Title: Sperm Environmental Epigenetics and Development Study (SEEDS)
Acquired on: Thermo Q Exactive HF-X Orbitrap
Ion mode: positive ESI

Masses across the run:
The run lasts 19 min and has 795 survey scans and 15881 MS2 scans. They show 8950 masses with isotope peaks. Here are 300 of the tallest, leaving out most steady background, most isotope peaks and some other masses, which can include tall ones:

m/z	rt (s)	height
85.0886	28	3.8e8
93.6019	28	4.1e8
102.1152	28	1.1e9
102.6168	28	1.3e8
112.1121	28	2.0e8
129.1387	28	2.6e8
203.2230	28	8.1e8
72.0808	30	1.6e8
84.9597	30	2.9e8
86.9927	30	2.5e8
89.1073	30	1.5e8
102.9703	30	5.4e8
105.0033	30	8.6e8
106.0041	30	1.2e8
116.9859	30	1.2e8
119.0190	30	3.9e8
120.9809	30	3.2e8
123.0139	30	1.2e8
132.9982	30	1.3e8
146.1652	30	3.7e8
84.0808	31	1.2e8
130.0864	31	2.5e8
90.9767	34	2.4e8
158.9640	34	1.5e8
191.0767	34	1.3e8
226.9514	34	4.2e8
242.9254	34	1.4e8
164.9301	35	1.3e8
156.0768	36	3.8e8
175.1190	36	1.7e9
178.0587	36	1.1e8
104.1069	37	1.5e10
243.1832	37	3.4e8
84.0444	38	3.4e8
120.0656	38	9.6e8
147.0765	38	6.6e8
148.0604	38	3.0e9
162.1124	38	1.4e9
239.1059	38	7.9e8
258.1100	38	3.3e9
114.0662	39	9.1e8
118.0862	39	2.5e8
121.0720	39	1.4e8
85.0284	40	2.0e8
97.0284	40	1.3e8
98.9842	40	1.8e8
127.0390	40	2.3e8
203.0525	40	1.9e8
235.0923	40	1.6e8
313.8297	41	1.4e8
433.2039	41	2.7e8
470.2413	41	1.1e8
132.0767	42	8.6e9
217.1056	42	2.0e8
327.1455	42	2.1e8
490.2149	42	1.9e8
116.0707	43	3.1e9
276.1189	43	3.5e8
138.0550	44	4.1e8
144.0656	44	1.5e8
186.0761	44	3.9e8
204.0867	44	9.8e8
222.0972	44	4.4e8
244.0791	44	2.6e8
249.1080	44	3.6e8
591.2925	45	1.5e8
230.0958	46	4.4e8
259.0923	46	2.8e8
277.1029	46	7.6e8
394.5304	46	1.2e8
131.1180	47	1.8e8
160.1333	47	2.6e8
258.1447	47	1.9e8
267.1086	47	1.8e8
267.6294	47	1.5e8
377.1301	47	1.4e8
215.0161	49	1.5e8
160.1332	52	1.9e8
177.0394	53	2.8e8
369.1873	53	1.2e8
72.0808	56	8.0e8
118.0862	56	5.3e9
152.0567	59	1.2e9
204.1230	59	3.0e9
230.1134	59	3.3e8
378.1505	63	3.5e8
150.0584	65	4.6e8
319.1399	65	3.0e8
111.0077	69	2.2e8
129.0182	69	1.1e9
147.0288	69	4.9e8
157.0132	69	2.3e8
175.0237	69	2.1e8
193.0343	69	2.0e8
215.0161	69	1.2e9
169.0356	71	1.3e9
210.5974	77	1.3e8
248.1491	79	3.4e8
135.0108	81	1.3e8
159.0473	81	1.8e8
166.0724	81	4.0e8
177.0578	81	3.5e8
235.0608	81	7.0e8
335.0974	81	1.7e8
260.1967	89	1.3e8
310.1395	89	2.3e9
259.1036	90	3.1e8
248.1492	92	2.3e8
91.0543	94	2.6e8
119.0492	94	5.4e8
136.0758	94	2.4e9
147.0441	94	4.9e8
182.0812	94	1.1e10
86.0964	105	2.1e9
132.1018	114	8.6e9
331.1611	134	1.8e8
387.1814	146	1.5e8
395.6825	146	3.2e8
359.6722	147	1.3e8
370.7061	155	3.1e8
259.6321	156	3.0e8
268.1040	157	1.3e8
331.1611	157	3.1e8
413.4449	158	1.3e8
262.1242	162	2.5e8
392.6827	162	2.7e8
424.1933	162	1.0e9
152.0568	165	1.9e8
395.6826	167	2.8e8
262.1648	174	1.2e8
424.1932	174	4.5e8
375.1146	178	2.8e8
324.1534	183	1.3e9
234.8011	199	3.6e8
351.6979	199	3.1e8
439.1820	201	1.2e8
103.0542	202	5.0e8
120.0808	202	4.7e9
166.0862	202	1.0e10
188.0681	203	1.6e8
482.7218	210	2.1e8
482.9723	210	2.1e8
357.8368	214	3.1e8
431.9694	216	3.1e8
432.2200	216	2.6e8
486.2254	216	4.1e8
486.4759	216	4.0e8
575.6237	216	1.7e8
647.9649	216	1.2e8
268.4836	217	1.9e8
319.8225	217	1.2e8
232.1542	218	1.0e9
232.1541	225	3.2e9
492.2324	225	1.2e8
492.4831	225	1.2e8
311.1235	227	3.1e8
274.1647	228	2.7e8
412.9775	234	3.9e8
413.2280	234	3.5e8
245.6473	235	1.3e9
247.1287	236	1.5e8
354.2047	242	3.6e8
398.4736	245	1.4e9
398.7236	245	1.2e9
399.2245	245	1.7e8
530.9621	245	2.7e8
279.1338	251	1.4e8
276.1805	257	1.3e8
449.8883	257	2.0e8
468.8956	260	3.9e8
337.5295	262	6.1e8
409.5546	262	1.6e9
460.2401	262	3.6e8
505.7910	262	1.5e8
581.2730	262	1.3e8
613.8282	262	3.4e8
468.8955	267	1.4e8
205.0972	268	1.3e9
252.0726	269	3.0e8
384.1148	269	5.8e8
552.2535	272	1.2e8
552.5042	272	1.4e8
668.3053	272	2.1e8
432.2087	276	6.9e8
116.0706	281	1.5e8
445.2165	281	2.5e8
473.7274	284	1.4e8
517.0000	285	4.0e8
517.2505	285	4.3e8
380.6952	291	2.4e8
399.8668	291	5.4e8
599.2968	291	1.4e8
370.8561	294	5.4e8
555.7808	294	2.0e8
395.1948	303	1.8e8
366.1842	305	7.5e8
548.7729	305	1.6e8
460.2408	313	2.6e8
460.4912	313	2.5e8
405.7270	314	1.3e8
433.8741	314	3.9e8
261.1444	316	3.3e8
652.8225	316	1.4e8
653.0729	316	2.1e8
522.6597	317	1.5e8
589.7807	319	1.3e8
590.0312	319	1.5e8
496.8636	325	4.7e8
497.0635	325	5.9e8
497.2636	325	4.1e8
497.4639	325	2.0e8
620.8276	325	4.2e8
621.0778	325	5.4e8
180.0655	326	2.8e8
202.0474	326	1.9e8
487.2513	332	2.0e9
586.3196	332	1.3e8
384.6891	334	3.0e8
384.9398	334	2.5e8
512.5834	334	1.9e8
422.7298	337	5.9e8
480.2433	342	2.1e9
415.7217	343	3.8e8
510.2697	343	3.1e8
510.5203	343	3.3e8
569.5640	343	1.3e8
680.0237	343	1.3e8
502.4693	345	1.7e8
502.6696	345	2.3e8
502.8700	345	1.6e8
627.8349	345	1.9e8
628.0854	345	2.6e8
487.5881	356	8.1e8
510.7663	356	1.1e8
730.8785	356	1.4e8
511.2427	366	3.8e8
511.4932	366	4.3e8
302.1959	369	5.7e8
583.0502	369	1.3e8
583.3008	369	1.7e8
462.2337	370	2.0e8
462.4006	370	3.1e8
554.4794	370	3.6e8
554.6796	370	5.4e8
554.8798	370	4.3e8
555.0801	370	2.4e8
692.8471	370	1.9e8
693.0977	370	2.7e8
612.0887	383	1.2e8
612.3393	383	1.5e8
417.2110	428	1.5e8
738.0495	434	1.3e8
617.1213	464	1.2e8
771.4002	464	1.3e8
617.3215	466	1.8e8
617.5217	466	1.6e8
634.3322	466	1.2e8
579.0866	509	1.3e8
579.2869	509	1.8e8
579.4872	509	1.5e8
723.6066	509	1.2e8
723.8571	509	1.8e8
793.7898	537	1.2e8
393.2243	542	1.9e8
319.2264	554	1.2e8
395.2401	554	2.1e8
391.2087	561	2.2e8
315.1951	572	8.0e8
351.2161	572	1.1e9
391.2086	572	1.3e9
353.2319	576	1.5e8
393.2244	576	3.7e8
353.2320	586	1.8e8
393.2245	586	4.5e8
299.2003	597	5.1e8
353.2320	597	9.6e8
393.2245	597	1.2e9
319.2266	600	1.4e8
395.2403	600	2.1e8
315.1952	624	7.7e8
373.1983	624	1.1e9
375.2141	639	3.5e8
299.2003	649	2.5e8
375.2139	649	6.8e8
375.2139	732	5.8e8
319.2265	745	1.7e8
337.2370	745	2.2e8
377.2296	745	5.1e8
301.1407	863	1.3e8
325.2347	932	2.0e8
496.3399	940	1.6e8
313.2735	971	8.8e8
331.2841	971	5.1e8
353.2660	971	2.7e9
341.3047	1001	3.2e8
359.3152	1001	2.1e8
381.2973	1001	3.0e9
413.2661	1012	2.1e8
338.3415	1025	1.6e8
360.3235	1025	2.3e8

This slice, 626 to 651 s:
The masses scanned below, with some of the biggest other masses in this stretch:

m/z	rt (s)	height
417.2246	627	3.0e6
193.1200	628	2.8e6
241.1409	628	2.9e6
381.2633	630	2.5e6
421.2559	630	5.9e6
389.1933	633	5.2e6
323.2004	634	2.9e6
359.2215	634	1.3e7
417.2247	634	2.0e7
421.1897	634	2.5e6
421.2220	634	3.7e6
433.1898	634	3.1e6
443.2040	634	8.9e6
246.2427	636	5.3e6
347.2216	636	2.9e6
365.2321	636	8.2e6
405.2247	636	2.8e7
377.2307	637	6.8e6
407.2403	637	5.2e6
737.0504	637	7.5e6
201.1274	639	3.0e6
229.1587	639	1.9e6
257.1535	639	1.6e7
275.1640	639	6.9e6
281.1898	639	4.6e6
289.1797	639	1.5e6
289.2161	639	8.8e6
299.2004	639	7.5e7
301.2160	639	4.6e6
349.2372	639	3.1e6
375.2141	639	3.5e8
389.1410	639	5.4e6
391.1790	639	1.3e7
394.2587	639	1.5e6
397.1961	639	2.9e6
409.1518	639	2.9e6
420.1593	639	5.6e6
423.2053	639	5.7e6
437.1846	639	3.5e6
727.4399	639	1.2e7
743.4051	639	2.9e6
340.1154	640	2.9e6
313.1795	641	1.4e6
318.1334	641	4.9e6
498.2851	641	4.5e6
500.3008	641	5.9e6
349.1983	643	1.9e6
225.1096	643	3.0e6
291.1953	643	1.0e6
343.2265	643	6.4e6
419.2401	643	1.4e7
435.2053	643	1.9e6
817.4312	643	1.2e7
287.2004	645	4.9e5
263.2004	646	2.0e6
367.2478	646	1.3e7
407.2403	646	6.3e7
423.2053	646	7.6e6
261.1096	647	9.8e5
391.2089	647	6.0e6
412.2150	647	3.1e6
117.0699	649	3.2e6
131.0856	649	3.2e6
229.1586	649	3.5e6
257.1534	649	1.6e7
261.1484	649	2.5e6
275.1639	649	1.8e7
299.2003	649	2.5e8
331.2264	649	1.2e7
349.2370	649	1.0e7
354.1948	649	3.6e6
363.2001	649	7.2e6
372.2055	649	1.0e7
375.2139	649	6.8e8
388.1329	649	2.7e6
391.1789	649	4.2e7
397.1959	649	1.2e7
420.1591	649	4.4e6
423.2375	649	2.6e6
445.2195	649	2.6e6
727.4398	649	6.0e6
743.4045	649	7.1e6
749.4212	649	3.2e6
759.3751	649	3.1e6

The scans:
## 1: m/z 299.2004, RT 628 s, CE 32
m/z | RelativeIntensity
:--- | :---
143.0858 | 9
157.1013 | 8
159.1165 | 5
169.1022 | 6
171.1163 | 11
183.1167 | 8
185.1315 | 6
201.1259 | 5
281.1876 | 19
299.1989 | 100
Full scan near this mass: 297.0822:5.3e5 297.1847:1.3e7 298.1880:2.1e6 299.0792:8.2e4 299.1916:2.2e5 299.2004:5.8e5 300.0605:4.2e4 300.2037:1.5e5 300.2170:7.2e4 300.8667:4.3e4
Small ions: 171.1163 C13H15+, 159.1165 C12H15+, 157.1013 C12H13+, 143.0858 C11H11+. No formula scored well. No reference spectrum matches.

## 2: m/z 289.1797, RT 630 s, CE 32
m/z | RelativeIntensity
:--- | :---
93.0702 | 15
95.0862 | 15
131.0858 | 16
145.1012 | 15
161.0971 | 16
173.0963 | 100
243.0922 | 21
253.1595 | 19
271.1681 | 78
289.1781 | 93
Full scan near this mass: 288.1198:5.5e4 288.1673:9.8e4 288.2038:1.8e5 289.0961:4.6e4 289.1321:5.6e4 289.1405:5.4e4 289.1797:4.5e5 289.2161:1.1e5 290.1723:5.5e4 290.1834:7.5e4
Neutral losses: 2 H2O to 253.1595. Small ions: 145.1012 C11H13+, 131.0858 C10H11+, 95.0862 C7H11+, 93.0702 C7H9+. No formula scored well. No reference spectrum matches.

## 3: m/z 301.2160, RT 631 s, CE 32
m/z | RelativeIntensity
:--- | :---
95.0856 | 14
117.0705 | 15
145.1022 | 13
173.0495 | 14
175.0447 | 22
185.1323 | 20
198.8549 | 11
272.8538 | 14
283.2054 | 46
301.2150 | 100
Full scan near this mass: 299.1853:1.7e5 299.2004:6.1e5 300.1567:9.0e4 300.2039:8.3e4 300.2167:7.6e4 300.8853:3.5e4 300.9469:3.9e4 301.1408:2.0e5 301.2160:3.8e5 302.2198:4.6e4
Composition C20H29O2+; not identified further.
Peak formulas, by exact mass:
  95.0856 = C7H11+
  117.0705 = C9H9+
  145.1022 = C11H13+
  185.1323 = C14H17+
  283.2054 = C20H27O+ (loss of H2O)
  301.2150 = C20H29O2+ precursor

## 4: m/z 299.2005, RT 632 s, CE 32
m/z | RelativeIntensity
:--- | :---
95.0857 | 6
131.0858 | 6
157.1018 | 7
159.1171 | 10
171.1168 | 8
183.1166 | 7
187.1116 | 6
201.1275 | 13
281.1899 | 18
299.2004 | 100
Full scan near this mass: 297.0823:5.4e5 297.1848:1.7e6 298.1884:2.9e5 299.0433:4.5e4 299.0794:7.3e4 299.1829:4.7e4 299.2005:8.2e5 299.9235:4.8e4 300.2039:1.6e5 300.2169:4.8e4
Composition C20H27O2+; not identified further.
Peak formulas, by exact mass:
  95.0857 = C7H11+
  131.0858 = C10H11+
  157.1018 = C12H13+
  159.1171 = C12H15+
  171.1168 = C13H15+
  183.1166 = C14H15+
  187.1116 = C13H15O+
  201.1275 = C14H17O+ (loss of C6H10O)
  281.1899 = C20H25O+ (loss of H2O)
  299.2004 = C20H27O2+ precursor

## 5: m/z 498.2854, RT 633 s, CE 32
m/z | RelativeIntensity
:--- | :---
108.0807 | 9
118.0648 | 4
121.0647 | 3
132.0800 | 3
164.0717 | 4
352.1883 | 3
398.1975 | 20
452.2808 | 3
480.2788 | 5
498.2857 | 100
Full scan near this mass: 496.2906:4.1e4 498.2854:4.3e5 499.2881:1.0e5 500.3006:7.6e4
Composition C29H40NO6+; not identified further. Likely class: Carboxylic acids and derivatives.
Peak formulas, by exact mass:
  108.0807 = C7H10N+
  118.0648 = C8H8N+
  121.0647 = C8H9O+
  132.0800 = C9H10N+
  352.1883 = C19H28O6+•
  398.1975 = C23H28NO5+
  452.2808 = C28H38NO4+ (loss of CH2O2)
  498.2857 = C29H40NO6+ precursor

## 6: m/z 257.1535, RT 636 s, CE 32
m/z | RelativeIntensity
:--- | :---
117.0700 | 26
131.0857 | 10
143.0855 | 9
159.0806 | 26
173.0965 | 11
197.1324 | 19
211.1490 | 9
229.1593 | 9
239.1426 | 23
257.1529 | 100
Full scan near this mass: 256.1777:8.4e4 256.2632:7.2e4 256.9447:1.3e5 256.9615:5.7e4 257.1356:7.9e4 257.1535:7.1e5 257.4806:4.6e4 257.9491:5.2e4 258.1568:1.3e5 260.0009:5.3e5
Composition C17H21O2+; not identified further.
Peak formulas, by exact mass:
  117.0700 = C9H9+
  131.0857 = C10H11+
  143.0855 = C11H11+
  159.0806 = C11H11O+ (loss of C6H10O)
  173.0965 = C12H13O+ (loss of C5H8O)
  197.1324 = C15H17+ (loss of C2H4O2)
  211.1490 = C16H19+ (loss of CH2O2)
  229.1593 = C16H21O+ (loss of CO)
  239.1426 = C17H19O+ (loss of H2O)
  257.1529 = C17H21O2+ precursor

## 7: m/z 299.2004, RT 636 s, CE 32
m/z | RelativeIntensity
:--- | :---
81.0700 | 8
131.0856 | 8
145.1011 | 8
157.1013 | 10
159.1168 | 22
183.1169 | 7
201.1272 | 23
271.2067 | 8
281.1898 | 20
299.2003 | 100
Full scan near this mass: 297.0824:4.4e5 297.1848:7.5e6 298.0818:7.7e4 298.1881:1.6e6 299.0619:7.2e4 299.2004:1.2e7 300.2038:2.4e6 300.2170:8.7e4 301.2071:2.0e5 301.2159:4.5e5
Composition C20H27O2+; not identified further.
Peak formulas, by exact mass:
  81.0700 = C6H9+
  131.0856 = C10H11+
  145.1011 = C11H13+
  157.1013 = C12H13+
  159.1168 = C12H15+
  183.1169 = C14H15+
  201.1272 = C14H17O+ (loss of C6H10O)
  271.2067 = C19H27O+ (loss of CO)
  281.1898 = C20H25O+ (loss of H2O)
  299.2003 = C20H27O2+ precursor

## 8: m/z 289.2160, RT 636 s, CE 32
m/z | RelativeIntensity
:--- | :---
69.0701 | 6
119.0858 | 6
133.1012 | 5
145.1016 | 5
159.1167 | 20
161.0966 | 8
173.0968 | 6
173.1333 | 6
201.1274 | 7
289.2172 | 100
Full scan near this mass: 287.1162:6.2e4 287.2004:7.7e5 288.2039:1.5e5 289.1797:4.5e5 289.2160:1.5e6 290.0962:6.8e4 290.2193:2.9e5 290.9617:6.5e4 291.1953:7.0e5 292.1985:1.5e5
Composition C19H29O2+; not identified further.
Peak formulas, by exact mass:
  69.0701 = C5H9+
  119.0858 = C9H11+
  133.1012 = C10H13+
  145.1016 = C11H13+
  159.1167 = C12H15+
  161.0966 = C11H13O+
  173.0968 = C12H13O+
  173.1333 = C13H17+
  201.1274 = C14H17O+ (loss of C5H12O)
  289.2172 = C19H29O2+ precursor

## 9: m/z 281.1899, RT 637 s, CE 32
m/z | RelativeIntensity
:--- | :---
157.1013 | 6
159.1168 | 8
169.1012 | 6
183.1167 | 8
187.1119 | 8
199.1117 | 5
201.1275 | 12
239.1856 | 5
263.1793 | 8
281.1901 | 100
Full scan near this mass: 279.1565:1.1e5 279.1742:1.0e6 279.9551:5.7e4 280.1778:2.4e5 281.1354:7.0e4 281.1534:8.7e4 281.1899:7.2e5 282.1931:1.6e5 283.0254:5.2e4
Composition C20H25O+; not identified further.
Peak formulas, by exact mass:
  157.1013 = C12H13+
  159.1168 = C12H15+
  169.1012 = C13H13+
  183.1167 = C14H15+ (loss of C6H10O)
  187.1119 = C13H15O+ (loss of C7H10)
  199.1117 = C14H15O+ (loss of C6H10)
  201.1275 = C14H17O+ (loss of C6H8)
  263.1793 = C20H23+ (loss of H2O)
  281.1901 = C20H25O+ precursor

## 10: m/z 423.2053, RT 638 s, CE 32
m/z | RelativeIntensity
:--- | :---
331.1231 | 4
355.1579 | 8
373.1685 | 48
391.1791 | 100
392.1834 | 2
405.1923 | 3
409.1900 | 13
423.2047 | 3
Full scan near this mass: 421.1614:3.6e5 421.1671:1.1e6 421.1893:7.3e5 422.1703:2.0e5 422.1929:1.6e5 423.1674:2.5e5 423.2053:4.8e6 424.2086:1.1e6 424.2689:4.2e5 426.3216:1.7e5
Neutral losses: CH4O to 391.1791. Ranked ion formulas (unconfirmed): C20H31N4O4S+, score 0.09. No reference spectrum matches.

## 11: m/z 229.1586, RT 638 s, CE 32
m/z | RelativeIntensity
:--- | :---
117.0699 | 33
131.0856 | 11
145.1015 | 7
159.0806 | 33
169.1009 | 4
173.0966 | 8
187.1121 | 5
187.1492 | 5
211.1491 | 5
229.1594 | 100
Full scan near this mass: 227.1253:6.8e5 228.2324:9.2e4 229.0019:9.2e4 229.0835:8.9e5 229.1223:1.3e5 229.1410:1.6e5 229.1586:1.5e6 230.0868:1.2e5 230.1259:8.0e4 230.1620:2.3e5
Composition C16H21O+; not identified further.
Peak formulas, by exact mass:
  117.0699 = C9H9+
  131.0856 = C10H11+ (loss of C6H10O)
  145.1015 = C11H13+ (loss of C5H8O)
  159.0806 = C11H11O+ (loss of C5H10)
  169.1009 = C13H13+ (loss of C3H8O)
  173.0966 = C12H13O+ (loss of C4H8)
  187.1121 = C13H15O+ (loss of C3H6)
  187.1492 = C14H19+ (loss of C2H2O)
  211.1491 = C16H19+ (loss of H2O)
  229.1594 = C16H21O+ precursor

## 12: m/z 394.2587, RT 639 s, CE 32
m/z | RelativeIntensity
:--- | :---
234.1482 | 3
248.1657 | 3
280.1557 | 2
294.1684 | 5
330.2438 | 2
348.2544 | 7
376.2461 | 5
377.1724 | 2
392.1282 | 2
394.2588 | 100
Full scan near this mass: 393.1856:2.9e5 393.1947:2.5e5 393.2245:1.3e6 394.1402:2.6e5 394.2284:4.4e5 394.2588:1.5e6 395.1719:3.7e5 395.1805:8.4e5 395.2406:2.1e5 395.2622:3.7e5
Tentative composition C22H36NO5+. This scan alone may not settle the call.

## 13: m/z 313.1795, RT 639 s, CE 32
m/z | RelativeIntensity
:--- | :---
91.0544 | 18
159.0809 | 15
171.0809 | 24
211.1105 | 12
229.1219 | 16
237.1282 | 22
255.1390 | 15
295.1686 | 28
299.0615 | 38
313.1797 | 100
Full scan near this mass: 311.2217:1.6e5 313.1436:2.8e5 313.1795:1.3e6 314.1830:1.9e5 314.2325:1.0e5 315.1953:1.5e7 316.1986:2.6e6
Neutral losses: H2O to 295.1686. Small ions: 91.0544 C7H7+. No formula scored well. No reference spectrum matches.

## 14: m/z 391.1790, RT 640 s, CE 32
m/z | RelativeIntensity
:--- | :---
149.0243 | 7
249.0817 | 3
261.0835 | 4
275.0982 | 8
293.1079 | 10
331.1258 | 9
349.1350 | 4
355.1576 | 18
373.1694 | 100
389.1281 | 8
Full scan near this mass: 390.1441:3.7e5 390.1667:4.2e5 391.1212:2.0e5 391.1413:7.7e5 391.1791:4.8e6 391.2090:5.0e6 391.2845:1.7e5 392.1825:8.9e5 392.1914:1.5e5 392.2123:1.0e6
Neutral losses: H2O to 373.1694. No formula scored well. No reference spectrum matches. The spectrum may be mixed.

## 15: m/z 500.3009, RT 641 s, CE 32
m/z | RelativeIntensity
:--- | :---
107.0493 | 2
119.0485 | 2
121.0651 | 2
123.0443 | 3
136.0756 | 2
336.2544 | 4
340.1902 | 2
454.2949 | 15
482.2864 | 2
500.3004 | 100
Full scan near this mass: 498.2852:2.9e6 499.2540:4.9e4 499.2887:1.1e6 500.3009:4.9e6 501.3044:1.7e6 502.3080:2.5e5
Composition C29H42NO6+; not identified further. Likely class: Carboxylic acids and derivatives.
Peak formulas, by exact mass:
  107.0493 = C7H7O+
  119.0485 = C8H7O+
  121.0651 = C8H9O+
  123.0443 = C7H7O2+
  136.0756 = C8H10NO+
  336.2544 = C20H34NO3+
  340.1902 = C21H26NO3+
  454.2949 = C28H40NO4+ (loss of CH2O2)
  500.3004 = C29H42NO6+ precursor

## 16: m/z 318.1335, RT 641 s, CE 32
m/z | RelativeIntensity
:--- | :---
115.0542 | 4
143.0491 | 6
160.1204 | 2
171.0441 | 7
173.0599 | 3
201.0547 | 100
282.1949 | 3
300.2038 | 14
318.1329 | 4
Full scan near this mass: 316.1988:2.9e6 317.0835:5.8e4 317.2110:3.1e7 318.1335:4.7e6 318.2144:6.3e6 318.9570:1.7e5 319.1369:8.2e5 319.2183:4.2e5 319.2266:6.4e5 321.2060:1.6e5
Composition C17H20NO5+; not identified further.
Peak formulas, by exact mass:
  115.0542 = C9H7+
  143.0491 = C10H7O+
  171.0441 = C11H7O2+
  201.0547 = C12H9O3+
  318.1329 = C17H20NO5+ precursor

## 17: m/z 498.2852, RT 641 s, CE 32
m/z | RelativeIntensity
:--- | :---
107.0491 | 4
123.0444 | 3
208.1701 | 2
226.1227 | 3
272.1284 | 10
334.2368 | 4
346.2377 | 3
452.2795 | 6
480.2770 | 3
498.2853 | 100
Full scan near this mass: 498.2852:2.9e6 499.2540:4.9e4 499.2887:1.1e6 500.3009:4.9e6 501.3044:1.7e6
Composition C29H40NO6+; not identified further.
Peak formulas, by exact mass:
  107.0491 = C7H7O+
  123.0444 = C7H7O2+
  208.1701 = C13H22NO+
  226.1227 = C15H16NO+
  272.1284 = C16H18NO3+
  334.2368 = C20H32NO3+
  346.2377 = C21H32NO3+
  452.2795 = C28H38NO4+ (loss of CH2O2)
  498.2853 = C29H40NO6+ precursor

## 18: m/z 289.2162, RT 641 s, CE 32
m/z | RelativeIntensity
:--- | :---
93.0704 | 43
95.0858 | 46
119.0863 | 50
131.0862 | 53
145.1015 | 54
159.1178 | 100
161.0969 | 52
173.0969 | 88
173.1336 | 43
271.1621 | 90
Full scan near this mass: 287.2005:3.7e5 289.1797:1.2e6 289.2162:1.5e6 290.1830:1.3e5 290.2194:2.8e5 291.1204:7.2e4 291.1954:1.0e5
Small ions: 145.1015 C11H13+, 95.0858 C7H11+, 93.0704 C7H9+. No formula scored well. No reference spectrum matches.

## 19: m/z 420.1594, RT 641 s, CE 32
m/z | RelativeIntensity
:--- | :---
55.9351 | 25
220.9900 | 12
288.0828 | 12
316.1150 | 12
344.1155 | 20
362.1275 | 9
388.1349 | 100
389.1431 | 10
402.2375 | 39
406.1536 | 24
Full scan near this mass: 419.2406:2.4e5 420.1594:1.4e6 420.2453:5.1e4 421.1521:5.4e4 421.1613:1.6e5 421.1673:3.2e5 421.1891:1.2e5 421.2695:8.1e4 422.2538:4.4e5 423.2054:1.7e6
Reads as iron adduct ion (FeC18H35NO4Cl+). This scan alone may not settle the call.

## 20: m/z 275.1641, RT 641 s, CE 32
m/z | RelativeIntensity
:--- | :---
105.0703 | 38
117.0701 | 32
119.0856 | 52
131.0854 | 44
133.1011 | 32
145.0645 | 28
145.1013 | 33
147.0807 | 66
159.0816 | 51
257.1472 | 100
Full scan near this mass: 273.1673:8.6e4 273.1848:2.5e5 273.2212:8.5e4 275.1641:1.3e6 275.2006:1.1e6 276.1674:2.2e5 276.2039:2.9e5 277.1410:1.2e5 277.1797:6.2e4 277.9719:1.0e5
Composition C17H23O3+; not identified further.
Peak formulas, by exact mass:
  105.0703 = C8H9+
  117.0701 = C9H9+
  119.0856 = C9H11+
  131.0854 = C10H11+
  133.1011 = C10H13+
  145.0645 = C10H9O+
  145.1013 = C11H13+
  147.0807 = C10H11O+

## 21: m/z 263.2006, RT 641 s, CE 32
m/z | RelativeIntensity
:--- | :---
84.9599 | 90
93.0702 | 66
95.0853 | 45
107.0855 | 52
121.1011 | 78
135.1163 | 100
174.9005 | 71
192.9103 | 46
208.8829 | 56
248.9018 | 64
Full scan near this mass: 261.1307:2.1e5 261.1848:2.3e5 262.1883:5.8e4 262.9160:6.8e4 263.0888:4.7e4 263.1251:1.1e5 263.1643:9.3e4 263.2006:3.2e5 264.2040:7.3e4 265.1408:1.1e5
Small ions: 135.1163 C10H15+, 121.1011 C9H13+, 107.0855 C8H11+, 95.0853 C7H11+, 93.0702 C7H9+. No formula scored well. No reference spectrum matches. The spectrum may be mixed.

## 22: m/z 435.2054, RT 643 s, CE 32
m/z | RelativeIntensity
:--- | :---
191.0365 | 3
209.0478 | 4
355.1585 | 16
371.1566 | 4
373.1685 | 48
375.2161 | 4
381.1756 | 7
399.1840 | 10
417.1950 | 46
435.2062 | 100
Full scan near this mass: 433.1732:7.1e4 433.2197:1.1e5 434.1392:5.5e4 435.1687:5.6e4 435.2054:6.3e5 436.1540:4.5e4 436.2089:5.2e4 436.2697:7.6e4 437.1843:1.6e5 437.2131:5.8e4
Neutral losses: H2O to 417.1950, 2 H2O to 399.1840. Ranked ion formulas (unconfirmed): C21H31N4O4S+, score 0.13. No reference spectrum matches.

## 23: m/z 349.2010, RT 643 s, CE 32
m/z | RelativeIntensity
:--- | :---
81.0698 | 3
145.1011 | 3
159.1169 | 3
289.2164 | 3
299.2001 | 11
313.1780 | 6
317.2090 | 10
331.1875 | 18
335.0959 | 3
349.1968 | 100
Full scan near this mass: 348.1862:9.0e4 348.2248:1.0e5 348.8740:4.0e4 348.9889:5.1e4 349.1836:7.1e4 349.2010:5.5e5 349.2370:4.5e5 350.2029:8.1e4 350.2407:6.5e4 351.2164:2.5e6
Small ions: 159.1169 C12H15+, 145.1011 C11H13+, 81.0698 C6H9+. No formula scored well. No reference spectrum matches. The spectrum may be mixed.

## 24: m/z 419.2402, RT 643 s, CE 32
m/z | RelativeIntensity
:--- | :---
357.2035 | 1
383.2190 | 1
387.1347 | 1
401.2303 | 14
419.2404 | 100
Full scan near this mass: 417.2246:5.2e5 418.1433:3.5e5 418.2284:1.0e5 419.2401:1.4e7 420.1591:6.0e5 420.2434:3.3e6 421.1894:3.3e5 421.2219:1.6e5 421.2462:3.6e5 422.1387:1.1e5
Ion C22H36NaO6+, likely [M+Na]+ of C22H36O6; structure open. Likely class: Fatty Acyls.
Peak formulas, by exact mass:
  357.2035 = C20H30NaO4+ (loss of C2H6O2)
  401.2303 = C22H34NaO5+ (loss of H2O)
  419.2404 = C22H36NaO6+ precursor
Structure candidates for C22H36O6 [M+Na]+, most likely first:
  CCCCCC1(C=CC2C(O)CC(O)C2CC=CCCCC(=O)O)OCCO1: 0.11
  CC(O)CCC(C)(C)C(O)C=CC1C(O)CC(=O)C1CC=CCCCC(=O)O: 0.06
  16,16-dimethyl-6-keto Prostaglandin E1, CCCCC(C)(C)C(O)C=CC1C(O)CC(=O)C1CC(=O)CCCCC(=O)O: 0.05
  CCCCCC(O)C=CC1C(O)CC(=O)C1CC=CCCCC(=O)OCCO (in silico): 0.03
  none of these: 0.75

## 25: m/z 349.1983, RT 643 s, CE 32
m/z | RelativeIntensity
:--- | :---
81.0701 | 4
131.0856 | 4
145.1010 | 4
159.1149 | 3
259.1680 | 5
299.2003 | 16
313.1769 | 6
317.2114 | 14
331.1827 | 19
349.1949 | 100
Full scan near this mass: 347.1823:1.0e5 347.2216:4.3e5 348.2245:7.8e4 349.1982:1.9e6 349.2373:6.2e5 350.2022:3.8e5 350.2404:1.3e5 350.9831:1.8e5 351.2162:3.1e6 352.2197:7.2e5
Neutral losses: 2 H2O to 313.1769. Small ions: 145.1010 C11H13+, 131.0856 C10H11+, 81.0701 C6H9+. No formula scored well. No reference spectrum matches.

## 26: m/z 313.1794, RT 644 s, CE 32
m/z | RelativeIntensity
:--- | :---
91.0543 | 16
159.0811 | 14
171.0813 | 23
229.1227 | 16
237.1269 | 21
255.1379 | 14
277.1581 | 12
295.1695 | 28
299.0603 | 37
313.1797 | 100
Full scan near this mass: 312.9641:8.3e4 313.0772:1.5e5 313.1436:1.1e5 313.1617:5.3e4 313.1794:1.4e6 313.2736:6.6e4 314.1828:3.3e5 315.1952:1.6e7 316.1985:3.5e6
Neutral losses: H2O to 295.1695, 2 H2O to 277.1581. Small ions: 91.0543 C7H7+. No formula scored well. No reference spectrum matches.

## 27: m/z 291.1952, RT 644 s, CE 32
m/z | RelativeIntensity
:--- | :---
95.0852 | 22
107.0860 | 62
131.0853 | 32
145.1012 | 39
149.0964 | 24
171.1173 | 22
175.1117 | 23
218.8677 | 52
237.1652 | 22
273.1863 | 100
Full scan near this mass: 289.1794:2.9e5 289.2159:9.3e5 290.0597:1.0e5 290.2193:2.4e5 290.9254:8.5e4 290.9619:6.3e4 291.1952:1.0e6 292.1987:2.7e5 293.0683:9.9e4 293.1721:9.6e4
Small ions: 171.1173 C13H15+, 149.0964 C10H13O+, 145.1012 C11H13+, 131.0853 C10H11+, 107.0860 C8H11+, 95.0852 C7H11+. No formula scored well. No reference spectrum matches.

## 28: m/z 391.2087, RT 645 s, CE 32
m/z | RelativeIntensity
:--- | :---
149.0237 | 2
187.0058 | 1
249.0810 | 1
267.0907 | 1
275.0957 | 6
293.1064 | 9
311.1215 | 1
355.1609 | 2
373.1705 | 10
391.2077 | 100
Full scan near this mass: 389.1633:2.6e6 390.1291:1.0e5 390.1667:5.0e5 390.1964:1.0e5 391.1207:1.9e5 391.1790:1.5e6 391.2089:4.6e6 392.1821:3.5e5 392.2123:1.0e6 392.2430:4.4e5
Tentative composition C20H32NaO6+. This scan alone may not settle the call.

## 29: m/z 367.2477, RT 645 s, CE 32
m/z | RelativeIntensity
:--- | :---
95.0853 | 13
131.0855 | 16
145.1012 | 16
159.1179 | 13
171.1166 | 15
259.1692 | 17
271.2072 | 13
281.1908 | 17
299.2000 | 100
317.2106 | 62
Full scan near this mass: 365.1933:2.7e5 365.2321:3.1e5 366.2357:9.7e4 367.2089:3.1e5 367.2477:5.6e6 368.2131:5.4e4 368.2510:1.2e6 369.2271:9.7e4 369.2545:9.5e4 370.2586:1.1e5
Composition C21H35O5+; not identified further.
Peak formulas, by exact mass:
  95.0853 = C7H11+
  131.0855 = C10H11+
  145.1012 = C11H13+
  159.1179 = C12H15+
  171.1166 = C13H15+
  281.1908 = C20H25O+
  299.2000 = C20H27O2+
  317.2106 = C20H29O3+

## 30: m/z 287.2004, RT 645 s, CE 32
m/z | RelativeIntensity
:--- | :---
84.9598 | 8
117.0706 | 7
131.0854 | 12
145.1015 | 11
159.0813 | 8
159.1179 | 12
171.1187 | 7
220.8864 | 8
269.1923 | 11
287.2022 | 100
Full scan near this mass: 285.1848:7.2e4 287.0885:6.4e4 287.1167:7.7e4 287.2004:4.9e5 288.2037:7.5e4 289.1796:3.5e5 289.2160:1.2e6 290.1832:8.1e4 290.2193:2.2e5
Composition C19H27O2+; not identified further. This scan alone may not settle the call.
Peak formulas, by exact mass:
  117.0706 = C9H9+
  131.0854 = C10H11+
  145.1015 = C11H13+
  159.0813 = C11H11O+
  159.1179 = C12H15+
  287.2022 = C19H27O2+ precursor

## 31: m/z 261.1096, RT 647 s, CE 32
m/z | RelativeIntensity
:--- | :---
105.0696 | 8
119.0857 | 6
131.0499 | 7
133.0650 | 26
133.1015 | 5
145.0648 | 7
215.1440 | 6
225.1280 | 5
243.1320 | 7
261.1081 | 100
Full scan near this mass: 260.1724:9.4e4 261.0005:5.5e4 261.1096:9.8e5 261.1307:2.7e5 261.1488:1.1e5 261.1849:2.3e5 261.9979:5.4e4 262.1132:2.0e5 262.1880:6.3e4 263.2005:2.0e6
Small ions: 133.1015 C10H13+, 119.0857 C9H11+, 105.0696 C8H9+. Ranked ion formulas (unconfirmed): C13H18NaO4+, score 0.09. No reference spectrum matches.

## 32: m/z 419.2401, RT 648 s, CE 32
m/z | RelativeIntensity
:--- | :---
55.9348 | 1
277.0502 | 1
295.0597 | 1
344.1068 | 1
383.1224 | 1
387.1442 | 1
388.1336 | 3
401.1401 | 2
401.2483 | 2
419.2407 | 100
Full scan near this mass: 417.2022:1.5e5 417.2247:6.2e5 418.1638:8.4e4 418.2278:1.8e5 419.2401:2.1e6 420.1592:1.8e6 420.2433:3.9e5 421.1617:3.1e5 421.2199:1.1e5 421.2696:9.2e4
Composition C22H36NaO6+; not identified further. This scan alone may not settle the call.

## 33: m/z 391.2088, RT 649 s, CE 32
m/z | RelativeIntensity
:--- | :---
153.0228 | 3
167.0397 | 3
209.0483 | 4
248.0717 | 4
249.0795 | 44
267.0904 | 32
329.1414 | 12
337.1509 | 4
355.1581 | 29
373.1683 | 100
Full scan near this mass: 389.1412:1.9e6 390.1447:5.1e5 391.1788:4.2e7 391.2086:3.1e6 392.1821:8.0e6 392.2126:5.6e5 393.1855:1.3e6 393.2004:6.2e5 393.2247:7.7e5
Tentative composition C20H32NaO6+. This scan alone may not settle the call. The spectrum may be mixed.

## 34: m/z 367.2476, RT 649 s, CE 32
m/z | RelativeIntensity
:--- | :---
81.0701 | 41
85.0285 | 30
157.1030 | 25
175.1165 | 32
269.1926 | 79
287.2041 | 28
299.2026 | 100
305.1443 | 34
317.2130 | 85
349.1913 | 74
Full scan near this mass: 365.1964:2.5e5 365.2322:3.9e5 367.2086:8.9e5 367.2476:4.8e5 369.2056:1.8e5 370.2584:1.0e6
Tentative composition C21H35O5+. The spectrum may be mixed.

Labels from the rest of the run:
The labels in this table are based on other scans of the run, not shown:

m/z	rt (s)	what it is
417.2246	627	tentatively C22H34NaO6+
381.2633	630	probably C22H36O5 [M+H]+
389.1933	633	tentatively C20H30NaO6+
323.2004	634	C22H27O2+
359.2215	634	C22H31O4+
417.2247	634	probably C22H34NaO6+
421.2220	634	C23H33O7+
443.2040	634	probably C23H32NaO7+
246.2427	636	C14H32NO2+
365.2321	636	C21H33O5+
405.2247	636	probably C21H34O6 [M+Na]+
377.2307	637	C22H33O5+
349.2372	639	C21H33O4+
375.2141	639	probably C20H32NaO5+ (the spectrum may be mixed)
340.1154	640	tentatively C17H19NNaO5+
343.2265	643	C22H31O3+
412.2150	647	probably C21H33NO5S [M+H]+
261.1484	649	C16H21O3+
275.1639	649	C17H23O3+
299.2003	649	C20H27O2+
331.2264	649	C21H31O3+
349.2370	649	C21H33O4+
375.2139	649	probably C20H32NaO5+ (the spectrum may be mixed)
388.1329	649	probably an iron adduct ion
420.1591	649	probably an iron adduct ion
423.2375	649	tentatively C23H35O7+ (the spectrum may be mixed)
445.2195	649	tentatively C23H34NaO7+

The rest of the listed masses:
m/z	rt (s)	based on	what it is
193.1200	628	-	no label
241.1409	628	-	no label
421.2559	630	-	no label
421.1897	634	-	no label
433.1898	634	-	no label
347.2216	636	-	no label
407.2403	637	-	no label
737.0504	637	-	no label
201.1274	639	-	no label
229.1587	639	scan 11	C16H21O+
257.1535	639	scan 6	C17H21O2+
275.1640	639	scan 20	C17H23O3+
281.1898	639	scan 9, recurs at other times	C20H25O+ (perhaps background, or a peak's tail)
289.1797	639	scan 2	no label
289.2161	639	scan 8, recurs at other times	C19H29O2+ (perhaps background, or a peak's tail)
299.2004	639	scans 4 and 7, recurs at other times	C20H27O2+ (perhaps background, or a peak's tail)
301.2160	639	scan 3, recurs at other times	C20H29O2+ (perhaps background, or a peak's tail)
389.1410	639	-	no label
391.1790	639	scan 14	no label
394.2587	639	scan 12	tentatively C22H36NO5+
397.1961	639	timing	probably [M+2Na-H]+ of the molecule that gives 375.2141 (C20H32O5)
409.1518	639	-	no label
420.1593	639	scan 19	probably an iron adduct ion
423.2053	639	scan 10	no label
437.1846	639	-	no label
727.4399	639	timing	probably [2M+Na]+ of the molecule that gives 375.2141 (C20H32O5)
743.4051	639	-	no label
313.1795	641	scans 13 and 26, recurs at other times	no label (perhaps background, or a peak's tail)
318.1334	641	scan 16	C17H20NO5+
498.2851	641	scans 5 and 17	C29H40NO6+
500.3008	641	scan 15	C29H42NO6+
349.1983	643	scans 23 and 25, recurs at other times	no label (perhaps background, or a peak's tail)
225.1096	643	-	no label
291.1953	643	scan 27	no label
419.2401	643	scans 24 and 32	probably C22H36O6 [M+Na]+
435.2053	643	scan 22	no label
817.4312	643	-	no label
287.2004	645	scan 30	probably C19H27O2+
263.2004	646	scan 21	no label
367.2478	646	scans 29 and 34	C21H35O5+
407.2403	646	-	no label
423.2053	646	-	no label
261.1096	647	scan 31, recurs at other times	no label (perhaps background, or a peak's tail)
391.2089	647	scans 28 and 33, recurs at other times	tentatively C20H32NaO6+ (perhaps background, or a peak's tail)
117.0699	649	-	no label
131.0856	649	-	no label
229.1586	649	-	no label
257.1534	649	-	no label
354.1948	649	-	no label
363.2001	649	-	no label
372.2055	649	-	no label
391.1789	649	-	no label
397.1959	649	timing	probably [M+2Na-H]+ of the molecule that gives 375.2139 (C20H32O5)
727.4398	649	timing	probably [2M+Na]+ of the molecule that gives 375.2139 (C20H32O5)
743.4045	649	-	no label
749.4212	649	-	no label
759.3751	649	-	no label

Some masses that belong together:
- At 639 s, 3 masses probably come from one molecule, C20H32O5: 375.2141 [M+Na]+, 397.1961 [M+2Na-H]+ and 727.4399 [2M+Na]+.
- At 649 s, 3 masses probably come from one molecule, C20H32O5: 375.2139 [M+Na]+, 397.1959 [M+2Na-H]+ and 727.4398 [2M+Na]+.